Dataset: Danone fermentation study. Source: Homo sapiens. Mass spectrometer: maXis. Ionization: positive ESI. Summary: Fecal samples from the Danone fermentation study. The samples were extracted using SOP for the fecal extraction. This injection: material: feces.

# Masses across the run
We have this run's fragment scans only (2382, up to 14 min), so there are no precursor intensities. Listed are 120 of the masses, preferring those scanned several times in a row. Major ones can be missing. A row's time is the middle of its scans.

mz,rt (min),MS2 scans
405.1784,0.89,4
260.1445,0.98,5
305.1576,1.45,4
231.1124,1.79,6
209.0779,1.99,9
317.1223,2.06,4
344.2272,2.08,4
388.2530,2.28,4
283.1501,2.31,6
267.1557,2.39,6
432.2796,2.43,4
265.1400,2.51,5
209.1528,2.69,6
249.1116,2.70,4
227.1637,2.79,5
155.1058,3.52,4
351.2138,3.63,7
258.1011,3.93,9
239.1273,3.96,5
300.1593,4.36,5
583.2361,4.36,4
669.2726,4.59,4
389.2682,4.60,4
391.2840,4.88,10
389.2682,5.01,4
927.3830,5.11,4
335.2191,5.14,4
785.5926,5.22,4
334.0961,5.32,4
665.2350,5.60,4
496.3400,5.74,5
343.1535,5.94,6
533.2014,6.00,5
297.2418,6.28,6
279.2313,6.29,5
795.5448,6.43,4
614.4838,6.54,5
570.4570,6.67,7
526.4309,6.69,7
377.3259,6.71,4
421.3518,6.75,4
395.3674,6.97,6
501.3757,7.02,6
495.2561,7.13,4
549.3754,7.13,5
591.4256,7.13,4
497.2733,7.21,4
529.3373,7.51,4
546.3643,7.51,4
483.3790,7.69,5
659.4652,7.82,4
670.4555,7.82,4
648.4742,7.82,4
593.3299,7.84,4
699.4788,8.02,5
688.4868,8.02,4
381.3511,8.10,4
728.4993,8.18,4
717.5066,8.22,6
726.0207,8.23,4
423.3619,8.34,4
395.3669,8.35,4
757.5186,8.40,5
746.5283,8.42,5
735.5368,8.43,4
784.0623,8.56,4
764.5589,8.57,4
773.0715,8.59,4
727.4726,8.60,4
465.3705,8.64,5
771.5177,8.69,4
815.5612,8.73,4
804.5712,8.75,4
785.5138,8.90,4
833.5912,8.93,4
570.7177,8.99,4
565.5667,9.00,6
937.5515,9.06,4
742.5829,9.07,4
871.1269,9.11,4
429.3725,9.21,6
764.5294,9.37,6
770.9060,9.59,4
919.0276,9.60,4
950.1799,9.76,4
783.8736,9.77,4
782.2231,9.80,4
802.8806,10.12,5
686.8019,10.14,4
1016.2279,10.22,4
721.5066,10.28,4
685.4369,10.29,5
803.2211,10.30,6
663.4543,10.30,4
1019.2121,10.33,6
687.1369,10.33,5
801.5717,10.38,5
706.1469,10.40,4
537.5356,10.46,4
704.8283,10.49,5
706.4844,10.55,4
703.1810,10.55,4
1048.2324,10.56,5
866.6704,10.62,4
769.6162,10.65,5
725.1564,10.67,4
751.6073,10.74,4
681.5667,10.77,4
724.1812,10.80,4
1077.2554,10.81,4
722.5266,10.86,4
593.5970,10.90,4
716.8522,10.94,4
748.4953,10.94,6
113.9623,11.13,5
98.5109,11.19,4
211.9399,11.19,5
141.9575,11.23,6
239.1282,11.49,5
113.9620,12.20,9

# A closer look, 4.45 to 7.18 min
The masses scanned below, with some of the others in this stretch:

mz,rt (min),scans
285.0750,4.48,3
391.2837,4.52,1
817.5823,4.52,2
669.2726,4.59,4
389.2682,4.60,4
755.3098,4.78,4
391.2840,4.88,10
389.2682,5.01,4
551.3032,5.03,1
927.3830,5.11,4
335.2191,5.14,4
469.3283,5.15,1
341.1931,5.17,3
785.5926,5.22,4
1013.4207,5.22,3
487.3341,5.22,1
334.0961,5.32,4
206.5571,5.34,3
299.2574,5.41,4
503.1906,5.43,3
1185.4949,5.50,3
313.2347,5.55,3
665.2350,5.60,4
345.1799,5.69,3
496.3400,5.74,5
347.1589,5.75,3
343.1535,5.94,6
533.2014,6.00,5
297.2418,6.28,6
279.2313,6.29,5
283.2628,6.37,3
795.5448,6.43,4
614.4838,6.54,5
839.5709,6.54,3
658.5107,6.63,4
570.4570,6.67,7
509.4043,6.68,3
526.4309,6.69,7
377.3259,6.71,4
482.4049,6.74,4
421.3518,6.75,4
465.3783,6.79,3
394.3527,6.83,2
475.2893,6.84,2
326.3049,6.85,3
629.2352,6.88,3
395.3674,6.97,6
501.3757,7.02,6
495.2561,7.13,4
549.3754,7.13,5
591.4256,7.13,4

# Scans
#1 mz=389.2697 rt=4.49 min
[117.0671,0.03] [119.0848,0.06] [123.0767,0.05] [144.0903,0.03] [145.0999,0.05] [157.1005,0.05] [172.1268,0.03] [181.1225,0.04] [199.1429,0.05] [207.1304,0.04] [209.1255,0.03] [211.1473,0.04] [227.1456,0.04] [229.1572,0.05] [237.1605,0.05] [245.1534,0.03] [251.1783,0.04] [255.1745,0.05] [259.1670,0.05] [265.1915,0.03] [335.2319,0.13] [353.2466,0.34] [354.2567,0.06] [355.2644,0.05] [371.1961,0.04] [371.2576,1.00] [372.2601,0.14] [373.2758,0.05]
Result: Ion formula C24H37O4+; adduct and structure open. Estimated probability 1.00.
Peaks: m/z 119.0848 C9H11+; m/z 145.0999 C11H13+; m/z 157.1005 C12H13+; m/z 229.1572 C16H21O+; m/z 259.1670 C17H23O2+; m/z 353.2466 C24H33O2+ loss of 2 H2O; m/z 371.2576 C24H35O3+ loss of H2O
Possible structures (probability): 4% 3beta-Hydroxy-11-oxo-5beta-chol-8-en-24-oic Acid, CC(CCC(=O)O)C1CCC2C3=C(C(=O)CC21C)C1(C)CCC(O)CC1CC3 as [M+H]+; 4% 3,12-Diketocholanic acid, CC(CCC(=O)O)C1CCC2C3CCC4CC(=O)CCC4(C)C3CC(=O)C12C as [M+H]+; 3% 3beta,7alpha,12alpha-Trihydroxychol-5-en-24-oic Acid, CC(CCC(=O)O)C1CCC2C3C(O)C=C4CC(O)CCC4(C)C3CC(O)C12C as [M+H-H2O]+; 89% other

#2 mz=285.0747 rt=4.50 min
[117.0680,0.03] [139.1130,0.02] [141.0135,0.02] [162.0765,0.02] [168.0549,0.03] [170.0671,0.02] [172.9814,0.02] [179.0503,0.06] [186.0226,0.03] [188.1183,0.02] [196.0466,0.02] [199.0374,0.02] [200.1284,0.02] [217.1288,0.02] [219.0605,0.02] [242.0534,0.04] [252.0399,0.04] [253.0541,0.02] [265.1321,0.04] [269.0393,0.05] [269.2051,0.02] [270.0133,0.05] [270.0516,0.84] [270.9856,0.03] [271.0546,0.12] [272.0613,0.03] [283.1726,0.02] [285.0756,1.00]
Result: Likely formula C16H12O5 ([M+H]+, ion C16H13O5+). Estimated probability 0.90.
Peaks: m/z 270.0516 C15H10O5+•; m/z 285.0756 C16H13O5+ precursor
Possible structures for C16H12O5 [M+H]+ (probability): 13% Galangin 3-methyl ether, COc1c(-c2ccccc2)oc2cc(O)cc(O)c2c1=O; 4% biochanin A, COc1ccc(-c2coc3cc(O)cc(O)c3c2=O)cc1; 83% other

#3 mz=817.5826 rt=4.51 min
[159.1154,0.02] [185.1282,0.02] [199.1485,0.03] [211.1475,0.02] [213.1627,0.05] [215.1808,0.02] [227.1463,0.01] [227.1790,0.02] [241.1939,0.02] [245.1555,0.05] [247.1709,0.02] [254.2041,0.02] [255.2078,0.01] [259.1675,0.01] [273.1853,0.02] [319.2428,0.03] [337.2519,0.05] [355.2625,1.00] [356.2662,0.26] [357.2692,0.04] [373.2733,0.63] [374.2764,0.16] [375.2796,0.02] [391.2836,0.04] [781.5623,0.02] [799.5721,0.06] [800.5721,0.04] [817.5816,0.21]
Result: Ion formula C48H81O10+; adduct and structure open. Estimated probability 1.00.
Peaks: m/z 213.1627 C16H21+; m/z 337.2519 C24H33O+; m/z 355.2625 C24H35O2+; m/z 373.2733 C24H37O3+; m/z 799.5721 C48H79O9+ loss of H2O; m/z 817.5816 C48H81O10+ precursor

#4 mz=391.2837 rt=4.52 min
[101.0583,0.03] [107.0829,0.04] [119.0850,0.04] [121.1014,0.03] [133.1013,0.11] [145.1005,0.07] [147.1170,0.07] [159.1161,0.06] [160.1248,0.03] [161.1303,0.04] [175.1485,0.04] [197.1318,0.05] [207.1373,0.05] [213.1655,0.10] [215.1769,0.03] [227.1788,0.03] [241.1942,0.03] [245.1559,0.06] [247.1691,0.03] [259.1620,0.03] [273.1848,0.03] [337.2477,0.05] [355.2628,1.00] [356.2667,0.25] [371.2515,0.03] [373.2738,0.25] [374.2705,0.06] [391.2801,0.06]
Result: Ion formula C24H39O4+; adduct and structure open. Estimated probability 1.00. Class: Steroids and steroid derivatives.
Peaks: m/z 119.0850 C9H11+; m/z 133.1013 C10H13+; m/z 145.1005 C11H13+; m/z 147.1170 C11H15+; m/z 159.1161 C12H15+; m/z 197.1318 C15H17+; m/z 207.1373 C13H19O2+; m/z 355.2628 C24H35O2+ loss of 2 H2O; m/z 373.2738 C24H37O3+ loss of H2O; m/z 391.2801 C24H39O4+ precursor

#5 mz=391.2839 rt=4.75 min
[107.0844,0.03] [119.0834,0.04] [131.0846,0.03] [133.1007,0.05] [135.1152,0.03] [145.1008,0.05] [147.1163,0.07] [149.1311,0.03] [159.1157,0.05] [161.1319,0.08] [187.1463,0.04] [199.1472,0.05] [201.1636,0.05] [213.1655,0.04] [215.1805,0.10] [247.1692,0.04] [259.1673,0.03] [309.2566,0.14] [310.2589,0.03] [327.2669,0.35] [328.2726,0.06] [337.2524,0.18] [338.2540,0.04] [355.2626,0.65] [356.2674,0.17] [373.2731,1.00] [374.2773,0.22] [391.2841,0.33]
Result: Tentative: 12-Ketolithocholic acid (C24H38O4, [M+H]+), CC(CCC(=O)O)C1CCC2C3CCC4CC(O)CCC4(C)C3CC(=O)C12C, or a close isomer.
Peaks: m/z 107.0844 C8H11+; m/z 131.0846 C10H11+; m/z 133.1007 C10H13+; m/z 135.1152 C10H15+; m/z 145.1008 C11H13+; m/z 147.1163 C11H15+; m/z 149.1311 C11H17+; m/z 159.1157 C12H15+; m/z 161.1319 C12H17+; m/z 187.1463 C14H19+; m/z 199.1472 C15H19+; m/z 201.1636 C15H21+; m/z 247.1692 C16H23O2+; m/z 259.1673 C17H23O2+; m/z 309.2566 C23H33+; m/z 327.2669 C23H35O+ loss of CH2O2 + H2O; m/z 337.2524 C24H33O+ loss of 3 H2O; m/z 355.2626 C24H35O2+ loss of 2 H2O; m/z 373.2731 C24H37O3+ loss of H2O; m/z 391.2841 C24H39O4+ precursor

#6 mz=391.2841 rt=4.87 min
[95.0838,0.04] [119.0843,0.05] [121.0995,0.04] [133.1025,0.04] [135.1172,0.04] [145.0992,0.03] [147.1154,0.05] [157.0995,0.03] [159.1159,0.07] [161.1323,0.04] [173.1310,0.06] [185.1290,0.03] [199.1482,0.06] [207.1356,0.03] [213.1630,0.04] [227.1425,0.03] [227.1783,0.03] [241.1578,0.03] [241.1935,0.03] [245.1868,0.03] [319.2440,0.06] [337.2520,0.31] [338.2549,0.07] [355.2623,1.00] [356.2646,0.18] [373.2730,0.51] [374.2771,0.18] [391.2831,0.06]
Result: Ion formula C24H39O4+; adduct and structure open. Possibly formed in the source. Estimated probability 1.00.
Peaks: m/z 119.0843 C9H11+; m/z 135.1172 C10H15+; m/z 147.1154 C11H15+; m/z 159.1159 C12H15+; m/z 161.1323 C12H17+; m/z 173.1310 C13H17+; m/z 199.1482 C15H19+; m/z 337.2520 C24H33O+ loss of 3 H2O; m/z 355.2623 C24H35O2+ loss of 2 H2O; m/z 373.2730 C24H37O3+ loss of H2O; m/z 391.2831 C24H39O4+ precursor

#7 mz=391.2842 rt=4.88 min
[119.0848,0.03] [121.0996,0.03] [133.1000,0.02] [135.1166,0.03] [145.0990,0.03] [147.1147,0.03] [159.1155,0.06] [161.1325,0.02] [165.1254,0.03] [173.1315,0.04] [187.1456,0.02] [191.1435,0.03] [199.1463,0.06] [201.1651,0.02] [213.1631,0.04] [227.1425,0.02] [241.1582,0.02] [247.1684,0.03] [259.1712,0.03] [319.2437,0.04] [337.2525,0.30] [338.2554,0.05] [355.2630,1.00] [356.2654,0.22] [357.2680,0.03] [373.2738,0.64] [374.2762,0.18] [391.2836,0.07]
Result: Ion formula C24H39O4+; adduct and structure open. Estimated probability 1.00. Class: Steroids and steroid derivatives. Possibly formed in the source.
Peaks: m/z 159.1155 C12H15+; m/z 173.1315 C13H17+; m/z 199.1463 C15H19+; m/z 337.2525 C24H33O+ loss of 3 H2O; m/z 355.2630 C24H35O2+ loss of 2 H2O; m/z 373.2738 C24H37O3+ loss of H2O; m/z 391.2836 C24H39O4+ precursor

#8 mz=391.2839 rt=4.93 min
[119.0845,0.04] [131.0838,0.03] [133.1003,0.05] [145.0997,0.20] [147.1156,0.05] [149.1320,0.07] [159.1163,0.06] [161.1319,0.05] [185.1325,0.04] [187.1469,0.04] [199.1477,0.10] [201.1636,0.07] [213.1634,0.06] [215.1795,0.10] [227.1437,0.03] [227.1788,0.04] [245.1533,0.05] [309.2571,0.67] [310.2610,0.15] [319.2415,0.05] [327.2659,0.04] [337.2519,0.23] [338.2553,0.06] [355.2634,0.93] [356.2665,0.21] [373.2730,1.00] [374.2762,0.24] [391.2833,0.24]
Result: 12-Ketolithocholic acid, C24H38O4, [M+H]+, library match (level 2). SMILES C12CCC3C(CC(=O)C4(C)C(C(C)CCC(=O)O)CCC34)C1(C)CCC(O)C2.
Peaks: m/z 145.0997 C11H13+; m/z 149.1320 C11H17+; m/z 161.1319 C12H17+; m/z 199.1477 C15H19+; m/z 201.1636 C15H21+; m/z 213.1634 C16H21+; m/z 227.1788 C17H23+; m/z 245.1533 C16H21O2+; m/z 309.2571 C23H33+; m/z 319.2415 C24H31+; m/z 327.2659 C23H35O+ loss of CH2O2 + H2O; m/z 337.2519 C24H33O+ loss of 3 H2O; m/z 373.2730 C24H37O3+ loss of H2O; m/z 391.2833 C24H39O4+ precursor

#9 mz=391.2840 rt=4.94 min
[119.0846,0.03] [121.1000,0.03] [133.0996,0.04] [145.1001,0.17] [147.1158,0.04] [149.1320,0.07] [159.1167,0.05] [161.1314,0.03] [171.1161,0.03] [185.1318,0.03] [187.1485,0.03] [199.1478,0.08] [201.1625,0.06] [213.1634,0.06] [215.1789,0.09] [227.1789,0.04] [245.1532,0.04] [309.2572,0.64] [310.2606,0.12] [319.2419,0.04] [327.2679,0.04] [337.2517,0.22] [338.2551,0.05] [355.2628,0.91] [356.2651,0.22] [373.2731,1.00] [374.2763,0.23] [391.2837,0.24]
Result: [M+H]+ of 12-Ketolithocholic acid (C24H38O4); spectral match. CC(CCC(=O)O)C1CCC2C3CCC4CC(O)CCC4(C)C3CC(=O)C12C.
Peaks: m/z 145.1001 C11H13+; m/z 149.1320 C11H17+; m/z 161.1314 C12H17+; m/z 199.1478 C15H19+; m/z 201.1625 C15H21+; m/z 213.1634 C16H21+; m/z 215.1789 C16H23+; m/z 227.1789 C17H23+; m/z 245.1532 C16H21O2+; m/z 309.2572 C23H33+; m/z 319.2419 C24H31+; m/z 327.2679 C23H35O+ loss of CH2O2 + H2O; m/z 337.2517 C24H33O+ loss of 3 H2O; m/z 355.2628 C24H35O2+ loss of 2 H2O; m/z 373.2731 C24H37O3+ loss of H2O; m/z 391.2837 C24H39O4+ precursor

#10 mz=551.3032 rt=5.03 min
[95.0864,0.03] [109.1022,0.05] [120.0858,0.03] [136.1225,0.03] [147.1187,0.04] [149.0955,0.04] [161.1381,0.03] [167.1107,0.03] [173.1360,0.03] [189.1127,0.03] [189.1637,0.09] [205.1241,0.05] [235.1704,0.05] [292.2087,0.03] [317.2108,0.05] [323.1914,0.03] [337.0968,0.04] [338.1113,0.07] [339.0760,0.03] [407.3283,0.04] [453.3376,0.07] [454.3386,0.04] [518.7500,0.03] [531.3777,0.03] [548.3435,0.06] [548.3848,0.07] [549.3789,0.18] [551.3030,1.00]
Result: Best ion formula, uncertain: C30H47O7S+.

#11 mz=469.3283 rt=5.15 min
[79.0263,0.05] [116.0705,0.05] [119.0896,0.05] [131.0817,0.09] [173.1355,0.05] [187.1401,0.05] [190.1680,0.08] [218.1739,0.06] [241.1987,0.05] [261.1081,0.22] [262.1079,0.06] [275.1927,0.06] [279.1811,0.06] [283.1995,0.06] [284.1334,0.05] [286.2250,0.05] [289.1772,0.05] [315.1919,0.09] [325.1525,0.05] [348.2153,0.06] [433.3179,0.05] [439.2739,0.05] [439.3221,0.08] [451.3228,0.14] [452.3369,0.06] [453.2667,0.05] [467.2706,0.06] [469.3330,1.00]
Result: Fragments with one fitting formula: 116.0705 C5H10NO2+. No formula scored well. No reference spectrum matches.

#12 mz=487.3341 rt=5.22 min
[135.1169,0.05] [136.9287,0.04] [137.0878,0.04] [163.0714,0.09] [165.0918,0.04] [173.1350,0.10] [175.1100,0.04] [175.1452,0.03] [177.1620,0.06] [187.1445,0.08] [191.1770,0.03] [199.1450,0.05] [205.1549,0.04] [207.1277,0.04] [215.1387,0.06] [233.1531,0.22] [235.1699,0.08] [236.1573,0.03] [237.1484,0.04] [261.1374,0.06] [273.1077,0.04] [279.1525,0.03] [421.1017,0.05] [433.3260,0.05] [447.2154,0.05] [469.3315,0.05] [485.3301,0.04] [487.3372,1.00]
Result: Fragments with one fitting formula: 135.1169 C10H15+. No formula scored well. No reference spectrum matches.

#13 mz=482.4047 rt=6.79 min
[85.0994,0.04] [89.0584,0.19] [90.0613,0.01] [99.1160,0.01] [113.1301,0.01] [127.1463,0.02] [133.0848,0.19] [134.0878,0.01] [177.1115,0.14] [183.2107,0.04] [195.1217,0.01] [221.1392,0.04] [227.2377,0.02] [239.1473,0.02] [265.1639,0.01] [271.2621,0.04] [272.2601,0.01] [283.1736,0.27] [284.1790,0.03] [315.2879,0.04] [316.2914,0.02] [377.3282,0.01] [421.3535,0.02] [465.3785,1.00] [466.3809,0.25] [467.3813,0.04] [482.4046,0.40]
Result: Likely formula C25H52O7 ([M+NH4]+, ion C25H56NO7+). Estimated probability 0.90.
Peaks: m/z 183.2107 C13H27+; m/z 283.1736 C12H27O7+; m/z 465.3785 C25H53O7+ loss of NH3; m/z 482.4046 C25H56NO7+ precursor
Possible structures for C25H52O7 [M+NH4]+ (probability): 33% CCCCCCCCCCCCCOCCOCCOCCOCCOCCOCCO; 15% CC(C)CCCCCCCCCCOCCOCCOCCOCCOCCOCCO; 52% other

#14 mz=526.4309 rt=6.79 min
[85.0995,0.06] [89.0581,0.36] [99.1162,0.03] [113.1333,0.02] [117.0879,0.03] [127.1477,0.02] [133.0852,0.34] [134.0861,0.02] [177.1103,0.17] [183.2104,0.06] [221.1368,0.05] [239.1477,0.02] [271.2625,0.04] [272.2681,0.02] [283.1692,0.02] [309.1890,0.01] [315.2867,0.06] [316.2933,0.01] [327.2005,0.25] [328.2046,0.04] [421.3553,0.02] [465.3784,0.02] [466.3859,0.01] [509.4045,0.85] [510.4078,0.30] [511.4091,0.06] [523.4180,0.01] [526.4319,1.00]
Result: Likely formula C27H56O8 ([M+NH4]+, ion C27H60NO8+). Estimated probability 0.92.
Peaks: m/z 183.2104 C13H27+; m/z 271.2625 C17H35O2+; m/z 327.2005 C14H31O8+; m/z 509.4045 C27H57O8+ loss of NH3; m/z 526.4319 C27H60NO8+ precursor
Possible structures for C27H56O8 [M+NH4]+ (probability): 23% CCCCCCCCCCCCCOCCOCCOCCOCCOCCOCCOCCO; 16% CC(C)CCCCCCCCCCOCCOCCOCCOCCOCCOCCOCCO; 61% other

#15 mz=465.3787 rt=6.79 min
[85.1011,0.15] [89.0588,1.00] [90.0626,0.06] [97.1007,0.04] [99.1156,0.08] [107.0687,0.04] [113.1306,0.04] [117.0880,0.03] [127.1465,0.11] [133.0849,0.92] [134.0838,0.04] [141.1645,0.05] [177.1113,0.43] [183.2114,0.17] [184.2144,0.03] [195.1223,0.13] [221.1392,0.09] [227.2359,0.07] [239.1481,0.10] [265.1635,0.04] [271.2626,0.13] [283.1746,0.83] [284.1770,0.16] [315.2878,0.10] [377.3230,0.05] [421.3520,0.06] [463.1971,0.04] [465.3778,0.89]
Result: Appears at about the same time as scan 13, and together they fit one molecule, C25H52O7, as [M+NH4]+ there and [M+H]+ here. That would make the ion C25H53O7+.
Peaks: m/z 85.1011 C6H13+; m/z 97.1007 C7H13+; m/z 99.1156 C7H15+; m/z 195.1223 C8H19O5+; m/z 227.2359 C15H31O+; m/z 239.1481 C10H23O6+; m/z 271.2626 C17H35O2+; m/z 283.1746 C12H27O7+; m/z 315.2878 C19H39O3+; m/z 377.3230 C21H45O5+ loss of C4H8O2; m/z 421.3520 C23H49O6+ loss of C2H4O; m/z 465.3778 C25H53O7+ precursor
Possible structures for C25H52O7 [M+H]+ (probability): 34% CCCCCCCCCCCCCOCCOCCOCCOCCOCCOCCO; 13% CC(C)CCCCCCCCCCOCCOCCOCCOCCOCCOCCO; 53% other

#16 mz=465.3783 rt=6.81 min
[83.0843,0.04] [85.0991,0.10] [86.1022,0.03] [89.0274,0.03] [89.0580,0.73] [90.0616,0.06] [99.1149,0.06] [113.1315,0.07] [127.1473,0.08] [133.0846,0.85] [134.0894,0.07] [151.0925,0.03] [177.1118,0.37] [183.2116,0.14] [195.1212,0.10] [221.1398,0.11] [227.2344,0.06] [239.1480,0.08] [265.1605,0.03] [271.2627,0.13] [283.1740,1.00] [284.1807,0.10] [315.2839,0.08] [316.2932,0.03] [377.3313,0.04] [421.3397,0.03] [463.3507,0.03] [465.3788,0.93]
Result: Appears at about the same time as scan 13, and the two masses fit one molecule, C25H52O7, as [M+NH4]+ there and [M+H]+ here. So this ion is probably C25H53O7+.
Peaks: m/z 113.1315 C8H17+; m/z 127.1473 C9H19+; m/z 195.1212 C8H19O5+; m/z 239.1480 C10H23O6+; m/z 271.2627 C17H35O2+; m/z 283.1740 C12H27O7+; m/z 465.3788 C25H53O7+ precursor
Possible structures for C25H52O7 [M+H]+ (probability): 34% CCCCCCCCCCCCCOCCOCCOCCOCCOCCOCCO; 13% CC(C)CCCCCCCCCCOCCOCCOCCOCCOCCOCCO; 53% other

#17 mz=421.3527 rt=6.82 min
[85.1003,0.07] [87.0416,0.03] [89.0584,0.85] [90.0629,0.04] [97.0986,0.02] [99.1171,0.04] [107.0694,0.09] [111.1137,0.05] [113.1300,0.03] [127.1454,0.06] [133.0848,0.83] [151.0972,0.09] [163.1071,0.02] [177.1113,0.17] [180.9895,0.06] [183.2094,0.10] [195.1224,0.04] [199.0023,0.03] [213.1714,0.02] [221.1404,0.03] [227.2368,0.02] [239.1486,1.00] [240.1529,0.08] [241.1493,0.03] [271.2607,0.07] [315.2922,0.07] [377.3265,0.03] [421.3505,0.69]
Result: Likely formula C23H48O6 ([M+H]+, ion C23H49O6+). Estimated probability 0.96.
Peaks: m/z 85.1003 C6H13+; m/z 99.1171 C7H15+; m/z 107.0694 C4H11O3+; m/z 183.2094 C13H27+; m/z 195.1224 C8H19O5+; m/z 239.1486 C10H23O6+; m/z 271.2607 C17H35O2+; m/z 421.3505 C23H49O6+ precursor
Possible structures for C23H48O6 [M+H]+ (probability): 46% 2-[2-[2-[2-(2-tridecoxyethoxy)ethoxy]ethoxy]ethoxy]ethanol, CCCCCCCCCCCCCOCCOCCOCCOCCOCCO; 4% CC(C)CC(C)CC(C)CC(C)COCCOCCOCCOCCOCCO; 3% CC(C)CC(C)CCCC(C)CCOCCOCCOCCOCCOCCO; 47% other

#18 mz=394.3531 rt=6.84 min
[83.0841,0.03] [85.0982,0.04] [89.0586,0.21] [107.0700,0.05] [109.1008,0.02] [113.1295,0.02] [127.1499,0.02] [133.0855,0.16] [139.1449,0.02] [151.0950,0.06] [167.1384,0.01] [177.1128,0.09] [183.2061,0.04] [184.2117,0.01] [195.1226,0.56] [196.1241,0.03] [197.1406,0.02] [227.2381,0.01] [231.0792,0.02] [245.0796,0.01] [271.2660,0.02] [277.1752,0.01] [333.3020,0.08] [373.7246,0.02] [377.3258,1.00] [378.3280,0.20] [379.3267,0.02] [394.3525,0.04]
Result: Likely formula C21H44O5 ([M+NH4]+, ion C21H48NO5+). Estimated probability 0.91.
Peaks: m/z 107.0700 C4H11O3+; m/z 151.0950 C6H15O4+; m/z 195.1226 C8H19O5+; m/z 377.3258 C21H45O5+ loss of NH3; m/z 394.3525 C21H48NO5+ precursor
Possible structures for C21H44O5 [M+NH4]+ (probability): 25% 2-[2-[2-(2-tridecoxyethoxy)ethoxy]ethoxy]ethanol, CCCCCCCCCCCCCOCCOCCOCCOCCO; 3% 2-[2-[2-[2-(11-methyldodecoxy)ethoxy]ethoxy]ethoxy]ethanol, CC(C)CCCCCCCCCCOCCOCCOCCOCCO; 72% other

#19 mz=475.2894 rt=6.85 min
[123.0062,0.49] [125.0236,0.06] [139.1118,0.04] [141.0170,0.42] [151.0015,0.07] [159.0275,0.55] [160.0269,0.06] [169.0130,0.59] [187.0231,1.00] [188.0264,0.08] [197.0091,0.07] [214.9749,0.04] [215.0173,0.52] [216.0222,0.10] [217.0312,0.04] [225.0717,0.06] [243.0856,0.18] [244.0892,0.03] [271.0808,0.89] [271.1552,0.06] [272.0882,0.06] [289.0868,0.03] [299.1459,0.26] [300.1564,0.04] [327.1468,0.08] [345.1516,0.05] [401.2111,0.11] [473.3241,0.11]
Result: Likely formula C24H42O9 ([M+H]+, ion C24H43O9+). Estimated probability 0.96. Class: Carboxylic acids and derivatives.
Peaks: m/z 125.0236 C6H5O3+; m/z 141.0170 C6H5O4+; m/z 159.0275 C6H7O5+; m/z 169.0130 C7H5O5+; m/z 187.0231 C7H7O6+; m/z 215.0173 C8H7O7+; m/z 243.0856 C11H15O6+; m/z 345.1516 C16H25O8+
Possible structures for C24H42O9 [M+H]+ (probability): 15% CCCCOC(=O)CC(C(=O)OCCCC)C(C(=O)OCCCC)C(O)C(=O)OCCCC (in silico); 85% other

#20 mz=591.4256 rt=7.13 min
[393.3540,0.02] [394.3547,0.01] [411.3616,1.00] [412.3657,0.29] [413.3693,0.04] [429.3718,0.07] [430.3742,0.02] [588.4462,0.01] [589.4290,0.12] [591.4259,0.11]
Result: Likely formula C35H58O7 ([M+H]+, ion C35H59O7+). Estimated probability 0.95.
Peaks: m/z 411.3616 C29H47O+; m/z 429.3718 C29H49O2+; m/z 591.4259 C35H59O7+ precursor
Possible structures for C35H58O7 [M+H]+ (probability): 47% CCC(CCC(C)C1CCC2C3C(=O)C=C4CC(OC5OC(CO)C(O)C(O)C5O)CCC4(C)C3CCC12C)C(C)C; 53% other

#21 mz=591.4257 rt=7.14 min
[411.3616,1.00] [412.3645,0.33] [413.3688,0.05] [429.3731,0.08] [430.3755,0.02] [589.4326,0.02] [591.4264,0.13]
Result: Likely formula C35H58O7 ([M+H]+, ion C35H59O7+). Estimated probability 0.95.
Peaks: m/z 411.3616 C29H47O+; m/z 591.4264 C35H59O7+ precursor
Possible structures for C35H58O7 [M+H]+ (probability): 47% CCC(CCC(C)C1CCC2C3C(=O)C=C4CC(OC5OC(CO)C(O)C(O)C5O)CCC4(C)C3CCC12C)C(C)C; 53% other

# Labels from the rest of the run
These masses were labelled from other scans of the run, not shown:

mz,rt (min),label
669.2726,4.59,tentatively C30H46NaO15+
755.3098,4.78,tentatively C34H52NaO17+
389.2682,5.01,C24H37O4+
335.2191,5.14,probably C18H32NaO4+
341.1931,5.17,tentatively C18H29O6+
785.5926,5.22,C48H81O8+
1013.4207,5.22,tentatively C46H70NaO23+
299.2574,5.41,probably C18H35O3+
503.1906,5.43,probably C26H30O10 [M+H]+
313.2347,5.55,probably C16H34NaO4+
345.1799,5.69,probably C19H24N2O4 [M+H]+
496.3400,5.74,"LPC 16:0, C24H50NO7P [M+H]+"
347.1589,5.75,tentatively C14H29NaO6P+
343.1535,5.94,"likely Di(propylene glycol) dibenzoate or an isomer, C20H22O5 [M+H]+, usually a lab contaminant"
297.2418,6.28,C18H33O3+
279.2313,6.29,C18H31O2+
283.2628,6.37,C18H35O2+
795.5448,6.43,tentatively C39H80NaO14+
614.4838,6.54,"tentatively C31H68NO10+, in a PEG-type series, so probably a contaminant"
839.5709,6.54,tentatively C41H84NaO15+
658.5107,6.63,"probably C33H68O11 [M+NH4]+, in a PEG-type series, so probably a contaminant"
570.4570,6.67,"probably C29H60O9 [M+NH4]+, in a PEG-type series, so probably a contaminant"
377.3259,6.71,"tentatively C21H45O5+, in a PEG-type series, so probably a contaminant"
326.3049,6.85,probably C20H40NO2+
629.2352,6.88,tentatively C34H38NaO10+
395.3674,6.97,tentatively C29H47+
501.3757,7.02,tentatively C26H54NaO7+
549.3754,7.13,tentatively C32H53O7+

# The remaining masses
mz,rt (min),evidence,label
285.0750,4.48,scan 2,probably C16H12O5 [M+H]+
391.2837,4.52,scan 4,C24H39O4+
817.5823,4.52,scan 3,C48H81O10+
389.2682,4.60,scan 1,C24H37O4+
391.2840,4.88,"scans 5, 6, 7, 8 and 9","putatively 12-Ketolithocholic acid, C24H38O4 [M+H]+"
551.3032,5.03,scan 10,tentatively C30H47O7S+
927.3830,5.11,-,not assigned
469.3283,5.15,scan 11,not assigned
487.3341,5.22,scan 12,not assigned
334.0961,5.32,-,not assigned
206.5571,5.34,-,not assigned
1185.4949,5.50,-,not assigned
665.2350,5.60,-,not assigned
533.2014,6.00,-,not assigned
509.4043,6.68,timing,"probably [M+H]+ of the molecule that gives 526.4309 (C27H56O8), in a PEG-type series, so probably a contaminant"
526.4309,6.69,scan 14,"probably C27H56O8 [M+NH4]+, in a PEG-type series, so probably a contaminant"
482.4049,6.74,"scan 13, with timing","probably [M+NH4]+ of the molecule that gives 465.3783 (C25H52O7), in a PEG-type series, so probably a contaminant"
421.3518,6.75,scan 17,"probably C23H48O6 [M+H]+, in a PEG-type series, so probably a contaminant"
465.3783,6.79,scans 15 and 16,"probably C25H52O7 [M+H]+, in a PEG-type series, so probably a contaminant"
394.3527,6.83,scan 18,"probably C21H44O5 [M+NH4]+, in a PEG-type series, so probably a contaminant"
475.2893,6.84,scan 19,probably C24H42O9 [M+H]+
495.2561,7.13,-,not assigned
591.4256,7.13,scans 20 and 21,probably C35H58O7 [M+H]+

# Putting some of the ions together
- At 6.69 min, 2 masses probably come from one molecule, C27H56O8, in a PEG-type series, so probably a contaminant: 526.4309 [M+NH4]+ and 509.4043 [M+H]+.
- At 6.79 min, 2 masses probably come from one molecule, C25H52O7, in a PEG-type series, so probably a contaminant: 465.3783 [M+H]+ and 482.4049 [M+NH4]+.